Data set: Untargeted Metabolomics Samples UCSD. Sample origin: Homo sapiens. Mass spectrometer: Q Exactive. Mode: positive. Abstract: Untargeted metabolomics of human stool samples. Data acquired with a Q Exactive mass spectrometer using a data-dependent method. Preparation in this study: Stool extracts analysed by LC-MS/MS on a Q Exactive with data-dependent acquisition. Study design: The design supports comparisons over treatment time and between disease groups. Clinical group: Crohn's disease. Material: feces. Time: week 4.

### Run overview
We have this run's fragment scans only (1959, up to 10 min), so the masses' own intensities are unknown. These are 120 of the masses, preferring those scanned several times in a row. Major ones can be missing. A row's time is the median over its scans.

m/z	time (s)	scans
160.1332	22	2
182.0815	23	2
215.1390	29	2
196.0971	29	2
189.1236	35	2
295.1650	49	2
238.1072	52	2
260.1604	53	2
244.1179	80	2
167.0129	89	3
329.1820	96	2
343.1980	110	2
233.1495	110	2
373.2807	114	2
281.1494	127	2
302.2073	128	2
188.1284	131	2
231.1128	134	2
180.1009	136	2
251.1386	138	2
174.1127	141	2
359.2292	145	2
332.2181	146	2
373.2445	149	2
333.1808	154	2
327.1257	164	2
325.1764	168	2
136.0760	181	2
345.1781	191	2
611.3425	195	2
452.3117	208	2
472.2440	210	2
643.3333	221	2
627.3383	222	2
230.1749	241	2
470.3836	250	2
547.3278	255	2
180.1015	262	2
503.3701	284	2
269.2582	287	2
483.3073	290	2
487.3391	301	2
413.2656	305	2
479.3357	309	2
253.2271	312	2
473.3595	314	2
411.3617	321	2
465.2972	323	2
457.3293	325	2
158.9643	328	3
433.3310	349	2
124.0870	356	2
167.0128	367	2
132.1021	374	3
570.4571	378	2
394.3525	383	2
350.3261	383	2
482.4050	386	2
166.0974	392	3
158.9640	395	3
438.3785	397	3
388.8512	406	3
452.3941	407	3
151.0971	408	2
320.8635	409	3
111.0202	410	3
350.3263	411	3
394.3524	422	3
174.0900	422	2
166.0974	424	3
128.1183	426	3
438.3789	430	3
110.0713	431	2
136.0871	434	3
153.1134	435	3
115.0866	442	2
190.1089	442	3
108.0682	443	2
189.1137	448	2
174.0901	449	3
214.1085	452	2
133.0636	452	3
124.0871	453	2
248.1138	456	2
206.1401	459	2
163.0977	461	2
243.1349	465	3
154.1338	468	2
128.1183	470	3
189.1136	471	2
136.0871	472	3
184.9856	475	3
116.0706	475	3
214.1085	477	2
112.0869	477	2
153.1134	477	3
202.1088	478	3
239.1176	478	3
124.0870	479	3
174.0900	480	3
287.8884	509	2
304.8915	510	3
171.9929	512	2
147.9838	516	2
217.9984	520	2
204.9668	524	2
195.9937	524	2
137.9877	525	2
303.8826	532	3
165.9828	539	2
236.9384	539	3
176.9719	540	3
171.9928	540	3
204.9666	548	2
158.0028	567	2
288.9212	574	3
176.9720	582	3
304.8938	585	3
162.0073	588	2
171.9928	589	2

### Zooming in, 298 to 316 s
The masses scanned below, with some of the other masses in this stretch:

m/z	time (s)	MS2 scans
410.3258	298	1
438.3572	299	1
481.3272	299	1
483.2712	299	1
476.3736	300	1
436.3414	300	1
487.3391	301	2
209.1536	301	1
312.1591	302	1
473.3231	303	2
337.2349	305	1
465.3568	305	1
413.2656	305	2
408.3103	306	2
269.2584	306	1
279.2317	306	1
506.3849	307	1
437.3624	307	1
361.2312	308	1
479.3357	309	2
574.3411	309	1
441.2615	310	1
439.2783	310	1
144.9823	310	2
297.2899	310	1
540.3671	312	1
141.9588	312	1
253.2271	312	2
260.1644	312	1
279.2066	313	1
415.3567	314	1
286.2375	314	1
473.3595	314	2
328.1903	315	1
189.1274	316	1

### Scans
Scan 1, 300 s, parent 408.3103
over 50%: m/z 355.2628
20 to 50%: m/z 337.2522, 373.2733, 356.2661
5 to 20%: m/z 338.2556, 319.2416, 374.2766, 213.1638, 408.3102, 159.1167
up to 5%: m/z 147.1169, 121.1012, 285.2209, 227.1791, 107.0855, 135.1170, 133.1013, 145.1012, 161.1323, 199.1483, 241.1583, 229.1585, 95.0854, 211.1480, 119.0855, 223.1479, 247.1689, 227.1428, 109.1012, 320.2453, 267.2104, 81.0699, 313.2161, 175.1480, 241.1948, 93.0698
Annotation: [M+NH4]+ of C24H38O4; a weak lead is 7alpha-hydroxy-3-oxo-5beta-cholan-24-oate, CC(CCC(=O)O)C1CCC2C3C(O)CC4CC(=O)CCC4(C)C3CCC12C or something close to it. Confidence 0.68. Class: Steroids and steroid derivatives.
Peak formulas, by exact mass: 408.3102: C24H42NO4+ (precursor); 373.2733: C24H37O3+ (loss of H2O + NH3); 355.2628: C24H35O2+ (loss of 2 H2O + NH3); 337.2522: C24H33O+; 319.2416: C24H31+; 213.1638: C16H21+; 159.1167: C12H15+; 147.1169: C11H15+; 121.1012: C9H13+; 107.0855: C8H11+

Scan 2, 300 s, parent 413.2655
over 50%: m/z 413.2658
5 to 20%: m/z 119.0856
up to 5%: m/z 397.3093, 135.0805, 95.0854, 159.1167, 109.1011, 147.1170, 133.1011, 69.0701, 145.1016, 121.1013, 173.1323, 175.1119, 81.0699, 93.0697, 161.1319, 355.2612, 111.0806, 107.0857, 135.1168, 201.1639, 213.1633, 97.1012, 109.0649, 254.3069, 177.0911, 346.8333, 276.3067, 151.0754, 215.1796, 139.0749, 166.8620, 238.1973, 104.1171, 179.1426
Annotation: Elutes with scan 1, and the two masses fit one molecule, C24H38O4, as [M+NH4]+ there and [M+Na]+ here. That would make the ion C24H38NaO4+.
Candidates for C24H38O4 [M+Na]+, with the chance of each: Apocholic acid, CC(CCC(=O)O)C1CCC2=C3CCC4CC(O)CCC4(C)C3CC(O)C21C (21%); 7alpha-hydroxy-3-oxo-5beta-cholan-24-oate, CC(CCC(=O)O)C1CCC2C3C(O)CC4CC(=O)CCC4(C)C3CCC12C (18%); CC(CCC(=O)O)C1CCC2C3CC(=O)C4CC(O)CCC4(C)C3CCC12C (13%); 3beta-Hydroxy-11-oxo-5beta-cholan-24-oic Acid, CC(CCC(=O)O)C1CCC2C3CCC4CC(O)CCC4(C)C3C(=O)CC12C (5%); other (43%)
Peak formulas, by exact mass: 413.2658: C24H38NaO4+ (precursor); 355.2612: C22H36NaO2+ (loss of C2H2O2); 215.1796: C16H23+; 213.1633: C16H21+; 201.1639: C15H21+; 179.1426: C12H19O+; 177.0911: C11H13O2+; 175.1119: C12H15O+; 173.1323: C13H17+; 161.1319: C12H17+; 159.1167: C12H15+; 151.0754: C9H11O2+; 147.1170: C11H15+; 145.1016: C11H13+; 139.0749: C8H11O2+; 135.1168: C10H15+; 135.0805: C9H11O+; 133.1011: C10H13+; 121.1013: C9H13+; 119.0856: C9H11+; 111.0806: C7H11O+; 109.1011: C8H13+; 109.0649: C7H9O+; 107.0857: C8H11+; 97.1012: C7H13+; 95.0854: C7H11+; 93.0697: C7H9+; 81.0699: C6H9+; 69.0701: C5H9+

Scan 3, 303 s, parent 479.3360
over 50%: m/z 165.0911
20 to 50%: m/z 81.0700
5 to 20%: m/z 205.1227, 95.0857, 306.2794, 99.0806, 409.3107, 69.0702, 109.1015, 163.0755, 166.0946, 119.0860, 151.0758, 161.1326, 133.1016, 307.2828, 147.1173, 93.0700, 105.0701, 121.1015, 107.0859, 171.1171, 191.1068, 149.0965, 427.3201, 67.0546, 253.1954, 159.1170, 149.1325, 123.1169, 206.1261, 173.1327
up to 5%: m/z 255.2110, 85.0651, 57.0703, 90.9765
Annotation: C28H47O6+; most likely C28H46O6 as [M+H]+. No structure assigned. Confidence 0.78.
Peak formulas, by exact mass: 255.2110: C19H27+; 253.1954: C19H25+; 205.1227: C13H17O2+; 191.1068: C12H15O2+; 173.1327: C13H17+; 171.1171: C13H15+; 165.0911: C10H13O2+; 163.0755: C10H11O2+; 161.1326: C12H17+; 159.1170: C12H15+; 151.0758: C9H11O2+; 149.1325: C11H17+; 149.0965: C10H13O+; 147.1173: C11H15+; 133.1016: C10H13+; 123.1169: C9H15+; 121.1015: C9H13+; 119.0860: C9H11+; 109.1015: C8H13+; 107.0859: C8H11+; 105.0701: C8H9+; 99.0806: C6H11O+; 95.0857: C7H11+; 93.0700: C7H9+; 85.0651: C5H9O+; 81.0700: C6H9+; 69.0702: C5H9+; 67.0546: C5H7+; 57.0703: C4H9+

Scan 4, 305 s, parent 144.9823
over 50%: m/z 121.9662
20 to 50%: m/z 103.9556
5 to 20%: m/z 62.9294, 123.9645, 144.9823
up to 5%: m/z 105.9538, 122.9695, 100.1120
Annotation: Reads as inorganic or metal-containing ion. Confidence 0.80.

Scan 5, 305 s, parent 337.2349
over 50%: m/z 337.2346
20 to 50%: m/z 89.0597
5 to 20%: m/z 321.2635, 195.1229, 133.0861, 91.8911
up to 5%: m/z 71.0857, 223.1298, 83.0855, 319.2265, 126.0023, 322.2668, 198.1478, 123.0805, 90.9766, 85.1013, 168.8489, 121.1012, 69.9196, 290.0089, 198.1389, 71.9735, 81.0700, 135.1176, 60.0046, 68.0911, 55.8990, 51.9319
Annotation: C18H34NaO4+; most likely C18H34O4 as [M+Na]+. No structure assigned. Another ion of the same compound would help confirm this. Confidence 0.81.
Peak formulas, by exact mass: 337.2346: C18H34NaO4+ (precursor); 223.1298: C11H20NaO3+; 135.1176: C10H15+; 123.0805: C8H11O+; 121.1012: C9H13+; 85.1013: C6H13+; 83.0855: C6H11+; 81.0700: C6H9+; 71.0857: C5H11+

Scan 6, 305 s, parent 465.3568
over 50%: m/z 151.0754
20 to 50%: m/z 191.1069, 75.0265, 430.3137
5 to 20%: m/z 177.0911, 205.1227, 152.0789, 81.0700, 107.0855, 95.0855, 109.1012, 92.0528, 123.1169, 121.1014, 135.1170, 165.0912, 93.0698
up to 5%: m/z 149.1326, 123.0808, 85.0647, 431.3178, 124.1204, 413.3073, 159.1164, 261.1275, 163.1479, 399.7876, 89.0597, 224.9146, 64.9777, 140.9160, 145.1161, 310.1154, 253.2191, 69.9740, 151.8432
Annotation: Ion formula probably C28H49O5+. Confidence 0.79.
Peak formulas, by exact mass: 205.1227: C13H17O2+; 191.1069: C12H15O2+; 177.0911: C11H13O2+; 165.0912: C10H13O2+; 159.1164: C12H15+; 151.0754: C9H11O2+; 149.1326: C11H17+; 135.1170: C10H15+; 123.1169: C9H15+; 123.0808: C8H11O+; 121.1014: C9H13+; 109.1012: C8H13+; 107.0855: C8H11+; 95.0855: C7H11+; 93.0698: C7H9+; 85.0647: C5H9O+; 81.0700: C6H9+

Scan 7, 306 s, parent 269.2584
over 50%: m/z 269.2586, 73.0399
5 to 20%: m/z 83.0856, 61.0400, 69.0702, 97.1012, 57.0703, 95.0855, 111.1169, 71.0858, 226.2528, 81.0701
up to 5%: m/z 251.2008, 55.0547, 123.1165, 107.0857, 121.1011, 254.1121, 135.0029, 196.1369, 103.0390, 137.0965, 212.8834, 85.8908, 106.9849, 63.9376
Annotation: C16H33N2O+; most likely C16H32N2O as [M+H]+. No structure assigned. Confidence 0.80.
Peak formulas, by exact mass: 269.2586: C16H33N2O+ (precursor); 226.2528: C15H32N+ (loss of HNCO); 123.1165: C9H15+; 121.1011: C9H13+; 111.1169: C8H15+; 107.0857: C8H11+; 97.1012: C7H13+; 95.0855: C7H11+; 83.0856: C6H11+; 81.0701: C6H9+; 73.0399: C2H5N2O+; 71.0858: C5H11+; 69.0702: C5H9+; 57.0703: C4H9+; 55.0547: C4H7+

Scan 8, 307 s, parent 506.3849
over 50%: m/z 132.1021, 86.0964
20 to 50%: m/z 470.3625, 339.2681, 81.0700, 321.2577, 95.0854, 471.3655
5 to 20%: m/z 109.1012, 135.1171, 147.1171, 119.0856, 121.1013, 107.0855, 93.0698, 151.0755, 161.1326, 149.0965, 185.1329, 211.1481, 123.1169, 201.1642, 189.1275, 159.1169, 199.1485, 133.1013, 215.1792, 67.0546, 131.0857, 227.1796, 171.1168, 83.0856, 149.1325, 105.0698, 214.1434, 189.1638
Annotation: [M+H]+ of C30H51NO5; a weak lead is leucinodeoxycholic acid, CC(C)CC(NC(=O)CCC(C)C1CCC2C3CCC4CC(O)CCC4(C)C3CC(O)C12C)C(=O)O or something close to it. Confidence 0.69. Class: Steroids and steroid derivatives.
Peak formulas, by exact mass: 470.3625: C30H48NO3+ (loss of 2 H2O); 227.1796: C17H23+; 215.1792: C16H23+; 214.1434: C11H20NO3+; 211.1481: C16H19+; 201.1642: C15H21+; 199.1485: C15H19+; 189.1638: C14H21+; 189.1275: C13H17O+; 185.1329: C14H17+; 171.1168: C13H15+; 161.1326: C12H17+; 159.1169: C12H15+; 151.0755: C9H11O2+; 149.1325: C11H17+; 149.0965: C10H13O+; 147.1171: C11H15+; 135.1171: C10H15+; 133.1013: C10H13+; 132.1021: C6H14NO2+; 131.0857: C10H11+; 123.1169: C9H15+; 121.1013: C9H13+; 119.0856: C9H11+; 109.1012: C8H13+; 107.0855: C8H11+; 105.0698: C8H9+; 95.0854: C7H11+; 93.0698: C7H9+; 86.0964: C5H12N+; 83.0856: C6H11+; 81.0700: C6H9+; 67.0546: C5H7+

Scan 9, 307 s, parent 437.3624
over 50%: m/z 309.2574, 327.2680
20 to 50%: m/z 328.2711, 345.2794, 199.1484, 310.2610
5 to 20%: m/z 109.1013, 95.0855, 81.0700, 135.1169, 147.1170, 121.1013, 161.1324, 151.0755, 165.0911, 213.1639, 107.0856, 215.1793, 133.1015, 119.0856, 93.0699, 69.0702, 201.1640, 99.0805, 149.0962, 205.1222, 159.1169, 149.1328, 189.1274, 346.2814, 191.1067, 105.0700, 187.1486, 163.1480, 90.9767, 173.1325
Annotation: C27H49O4+; most likely C27H48O4 as [M+H]+. No structure assigned. Much of the strong signal is not assigned to this ion.

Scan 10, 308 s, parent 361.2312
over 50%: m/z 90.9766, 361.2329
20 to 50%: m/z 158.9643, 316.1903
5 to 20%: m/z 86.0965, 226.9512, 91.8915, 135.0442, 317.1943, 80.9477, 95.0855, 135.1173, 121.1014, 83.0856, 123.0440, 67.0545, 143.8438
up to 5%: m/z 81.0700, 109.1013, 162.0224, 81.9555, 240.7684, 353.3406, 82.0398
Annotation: Small ions: 135.1173 C10H15+, 123.0440 C7H7O2+, 121.1014 C9H13+, 95.0855 C7H11+, 86.0965 C5H12N+, 83.0856 C6H11+, 67.0545 C5H7+. No confident formula. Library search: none.

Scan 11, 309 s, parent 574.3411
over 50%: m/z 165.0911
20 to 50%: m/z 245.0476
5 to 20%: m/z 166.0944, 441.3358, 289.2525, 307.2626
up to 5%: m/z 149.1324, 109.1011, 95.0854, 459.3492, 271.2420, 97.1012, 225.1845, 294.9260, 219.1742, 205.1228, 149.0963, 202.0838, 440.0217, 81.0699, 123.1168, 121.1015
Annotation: C29H52NO8S+; most likely C29H48O8S as [M+NH4]+. No structure assigned. Confidence 0.95.
Candidates for C29H48O8S [M+NH4]+, with the chance of each: Cc1c(C)c2c(c(C)c1OS(=O)(=O)O)CCC(C)(CCCC(C)CCCC(C)(O)CCCC(C)C(=O)O)O2 (in silico) (16%); other (84%)
Peak formulas, by exact mass: 307.2626: C20H35O2+; 289.2525: C20H33O+; 245.0476: C10H13O5S+; 165.0911: C10H13O2+; 149.1324: C11H17+; 109.1011: C8H13+

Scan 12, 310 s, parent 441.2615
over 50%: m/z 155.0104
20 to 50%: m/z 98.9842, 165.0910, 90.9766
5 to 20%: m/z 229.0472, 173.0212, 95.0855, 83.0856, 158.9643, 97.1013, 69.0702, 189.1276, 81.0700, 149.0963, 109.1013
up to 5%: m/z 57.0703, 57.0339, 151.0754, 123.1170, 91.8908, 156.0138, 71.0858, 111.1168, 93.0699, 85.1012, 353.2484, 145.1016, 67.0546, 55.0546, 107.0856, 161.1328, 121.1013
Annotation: A weak lead: LPG O-14:1, C20H41O8P, [M+H]+. Confidence 0.54.
Peak formulas, by exact mass: 229.0472: C6H14O7P+; 189.1276: C13H17O+; 173.0212: C3H10O6P+; 165.0910: C10H13O2+; 155.0104: C3H8O5P+; 151.0754: C9H11O2+; 149.0963: C10H13O+; 123.1170: C9H15+; 109.1013: C8H13+; 98.9842: H4O4P+; 97.1013: C7H13+; 95.0855: C7H11+; 83.0856: C6H11+; 81.0700: C6H9+; 69.0702: C5H9+; 57.0703: C4H9+; 57.0339: C3H5O+

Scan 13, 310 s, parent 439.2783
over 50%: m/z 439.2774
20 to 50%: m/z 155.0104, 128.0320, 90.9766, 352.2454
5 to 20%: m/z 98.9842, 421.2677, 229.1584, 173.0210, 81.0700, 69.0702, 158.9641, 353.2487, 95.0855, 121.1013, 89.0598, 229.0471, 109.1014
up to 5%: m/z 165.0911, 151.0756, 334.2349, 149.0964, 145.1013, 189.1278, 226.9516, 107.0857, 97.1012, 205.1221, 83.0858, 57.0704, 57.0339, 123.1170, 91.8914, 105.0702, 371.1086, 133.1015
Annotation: C21H40N2NaO6+; most likely C21H40N2O6 as [M+Na]+. No structure assigned. Confidence 0.96.
Peak formulas, by exact mass: 439.2774: C21H40N2NaO6+ (precursor); 421.2677: C21H38N2NaO5+ (loss of H2O); 352.2454: C18H35NNaO4+ (loss of C3H5NO2); 334.2349: C18H33NNaO3+; 229.1584: C16H21O+; 205.1221: C13H17O2+; 189.1278: C13H17O+; 165.0911: C10H13O2+; 151.0756: C9H11O2+; 149.0964: C10H13O+; 145.1013: C11H13+; 133.1015: C10H13+; 128.0320: C3H7NNaO3+; 123.1170: C9H15+; 121.1013: C9H13+; 109.1014: C8H13+; 107.0857: C8H11+; 105.0702: C8H9+; 97.1012: C7H13+; 95.0855: C7H11+; 83.0858: C6H11+; 81.0700: C6H9+; 69.0702: C5H9+; 57.0704: C4H9+; 57.0339: C3H5O+

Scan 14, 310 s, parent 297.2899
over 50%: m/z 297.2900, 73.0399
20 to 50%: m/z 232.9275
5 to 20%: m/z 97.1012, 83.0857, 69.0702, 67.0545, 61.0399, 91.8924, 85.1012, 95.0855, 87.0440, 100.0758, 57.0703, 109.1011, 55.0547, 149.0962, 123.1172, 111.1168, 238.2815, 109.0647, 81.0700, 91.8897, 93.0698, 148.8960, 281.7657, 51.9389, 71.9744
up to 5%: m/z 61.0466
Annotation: [M+H]+ of C18H36N2O; a weak lead is [(Z)-heptadec-8-enyl]urea, CCCCCCCCC=CCCCCCCCNC(N)=O or something close to it. Confidence 0.63.
Peak formulas, by exact mass: 297.2900: C18H37N2O+ (precursor); 149.0962: C10H13O+; 123.1172: C9H15+; 111.1168: C8H15+; 109.1011: C8H13+; 109.0647: C7H9O+; 100.0758: C5H10NO+; 97.1012: C7H13+; 95.0855: C7H11+; 93.0698: C7H9+; 85.1012: C6H13+; 83.0857: C6H11+; 81.0700: C6H9+; 73.0399: C2H5N2O+; 69.0702: C5H9+; 67.0545: C5H7+; 57.0703: C4H9+; 55.0547: C4H7+

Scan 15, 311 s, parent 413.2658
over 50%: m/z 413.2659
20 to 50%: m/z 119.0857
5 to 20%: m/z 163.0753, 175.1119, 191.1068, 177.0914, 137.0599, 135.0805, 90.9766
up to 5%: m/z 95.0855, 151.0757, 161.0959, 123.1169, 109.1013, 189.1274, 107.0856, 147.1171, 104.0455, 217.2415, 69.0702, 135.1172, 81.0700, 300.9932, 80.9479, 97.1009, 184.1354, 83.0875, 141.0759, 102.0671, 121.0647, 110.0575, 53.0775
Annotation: Comes out with scan 1, and the two masses fit one molecule, C24H38O4, as [M+NH4]+ there and [M+Na]+ here. That would make the ion C24H38NaO4+.
Peak formulas, by exact mass: 413.2659: C24H38NaO4+ (precursor); 191.1068: C12H15O2+; 189.1274: C13H17O+; 177.0914: C11H13O2+; 175.1119: C12H15O+; 163.0753: C10H11O2+; 161.0959: C11H13O+; 151.0757: C9H11O2+; 147.1171: C11H15+; 137.0599: C8H9O2+; 135.1172: C10H15+; 135.0805: C9H11O+; 123.1169: C9H15+; 121.0647: C8H9O+; 119.0857: C9H11+; 109.1013: C8H13+; 107.0856: C8H11+; 97.1009: C7H13+; 95.0855: C7H11+; 81.0700: C6H9+; 69.0702: C5H9+

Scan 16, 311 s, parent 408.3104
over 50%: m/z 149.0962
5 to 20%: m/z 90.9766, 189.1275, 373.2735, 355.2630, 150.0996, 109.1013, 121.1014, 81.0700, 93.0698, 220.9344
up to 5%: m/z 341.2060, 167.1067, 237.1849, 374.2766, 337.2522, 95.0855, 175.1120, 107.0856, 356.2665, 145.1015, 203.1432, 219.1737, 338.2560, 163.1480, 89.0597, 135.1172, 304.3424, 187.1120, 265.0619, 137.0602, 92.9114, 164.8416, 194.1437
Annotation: C24H42NO4+; most likely C24H38O4 as [M+NH4]+. No structure assigned. Confidence 0.97.
Peak formulas, by exact mass: 373.2735: C24H37O3+ (loss of H2O + NH3); 355.2630: C24H35O2+ (loss of 2 H2O + NH3); 337.2522: C24H33O+; 237.1849: C15H25O2+; 189.1275: C13H17O+; 167.1067: C10H15O2+; 149.0962: C10H13O+; 121.1014: C9H13+; 109.1013: C8H13+; 95.0855: C7H11+; 93.0698: C7H9+; 81.0700: C6H9+

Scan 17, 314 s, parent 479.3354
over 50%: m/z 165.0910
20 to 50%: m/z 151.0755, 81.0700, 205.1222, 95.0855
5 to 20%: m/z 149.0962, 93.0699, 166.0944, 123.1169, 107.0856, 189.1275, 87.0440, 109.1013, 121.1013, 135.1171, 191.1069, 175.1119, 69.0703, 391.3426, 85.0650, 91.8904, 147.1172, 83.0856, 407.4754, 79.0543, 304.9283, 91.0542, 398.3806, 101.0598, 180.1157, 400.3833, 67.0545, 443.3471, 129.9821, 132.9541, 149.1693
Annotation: C28H47O6+; most likely C28H46O6 as [M+H]+. No structure assigned. Confidence 0.77.
Peak formulas, by exact mass: 205.1222: C13H17O2+; 191.1069: C12H15O2+; 189.1275: C13H17O+; 175.1119: C12H15O+; 165.0910: C10H13O2+; 151.0755: C9H11O2+; 149.0962: C10H13O+; 147.1172: C11H15+; 135.1171: C10H15+; 123.1169: C9H15+; 121.1013: C9H13+; 109.1013: C8H13+; 107.0856: C8H11+; 101.0598: C5H9O2+; 95.0855: C7H11+; 93.0699: C7H9+; 91.0542: C7H7+; 87.0440: C4H7O2+; 85.0650: C5H9O+; 83.0856: C6H11+; 81.0700: C6H9+; 79.0543: C6H7+; 69.0703: C5H9+; 67.0545: C5H7+

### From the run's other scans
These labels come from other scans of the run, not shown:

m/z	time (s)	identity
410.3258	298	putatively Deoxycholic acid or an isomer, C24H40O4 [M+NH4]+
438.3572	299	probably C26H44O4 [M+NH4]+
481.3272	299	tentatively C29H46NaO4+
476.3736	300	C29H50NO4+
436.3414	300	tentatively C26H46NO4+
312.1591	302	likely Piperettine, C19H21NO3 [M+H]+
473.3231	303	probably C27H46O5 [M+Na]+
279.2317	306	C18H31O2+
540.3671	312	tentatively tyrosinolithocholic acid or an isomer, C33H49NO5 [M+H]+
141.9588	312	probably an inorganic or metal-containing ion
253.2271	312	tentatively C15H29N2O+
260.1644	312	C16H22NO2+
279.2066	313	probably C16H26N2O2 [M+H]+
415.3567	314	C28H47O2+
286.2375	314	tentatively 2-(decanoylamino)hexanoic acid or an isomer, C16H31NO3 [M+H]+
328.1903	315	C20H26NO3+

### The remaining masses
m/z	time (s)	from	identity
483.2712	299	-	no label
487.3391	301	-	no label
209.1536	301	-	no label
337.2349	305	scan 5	probably C18H34O4 [M+Na]+
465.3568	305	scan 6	tentatively C28H49O5+
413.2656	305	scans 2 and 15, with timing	probably [M+Na]+ of the molecule that gives 408.3103 (tentatively 7alpha-hydroxy-3-oxo-5beta-cholan-24-oate or an isomer)
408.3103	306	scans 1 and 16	tentatively 7alpha-hydroxy-3-oxo-5beta-cholan-24-oate or an isomer, C24H38O4 [M+NH4]+
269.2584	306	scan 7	probably C16H32N2O [M+H]+
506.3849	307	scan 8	tentatively leucinodeoxycholic acid or an isomer, C30H51NO5 [M+H]+
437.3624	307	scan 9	probably C27H48O4 [M+H]+ (the spectrum may be mixed)
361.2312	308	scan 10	no label
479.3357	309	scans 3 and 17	probably C28H46O6 [M+H]+
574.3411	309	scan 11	probably C29H48O8S [M+NH4]+
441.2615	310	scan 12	tentatively LPG O-14:1, C20H41O8P [M+H]+
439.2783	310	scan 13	probably C21H40N2O6 [M+Na]+
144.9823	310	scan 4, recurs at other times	probably an inorganic or metal-containing ion (perhaps background, or a peak's tail)
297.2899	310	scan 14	tentatively [(Z)-heptadec-8-enyl]urea or an isomer, C18H36N2O [M+H]+
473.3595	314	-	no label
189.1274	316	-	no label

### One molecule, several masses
- At 306 s, 2 masses probably come from one molecule, tentatively 7alpha-hydroxy-3-oxo-5beta-cholan-24-oate or an isomer (C24H38O4): 408.3103 [M+NH4]+ and 413.2656 [M+Na]+.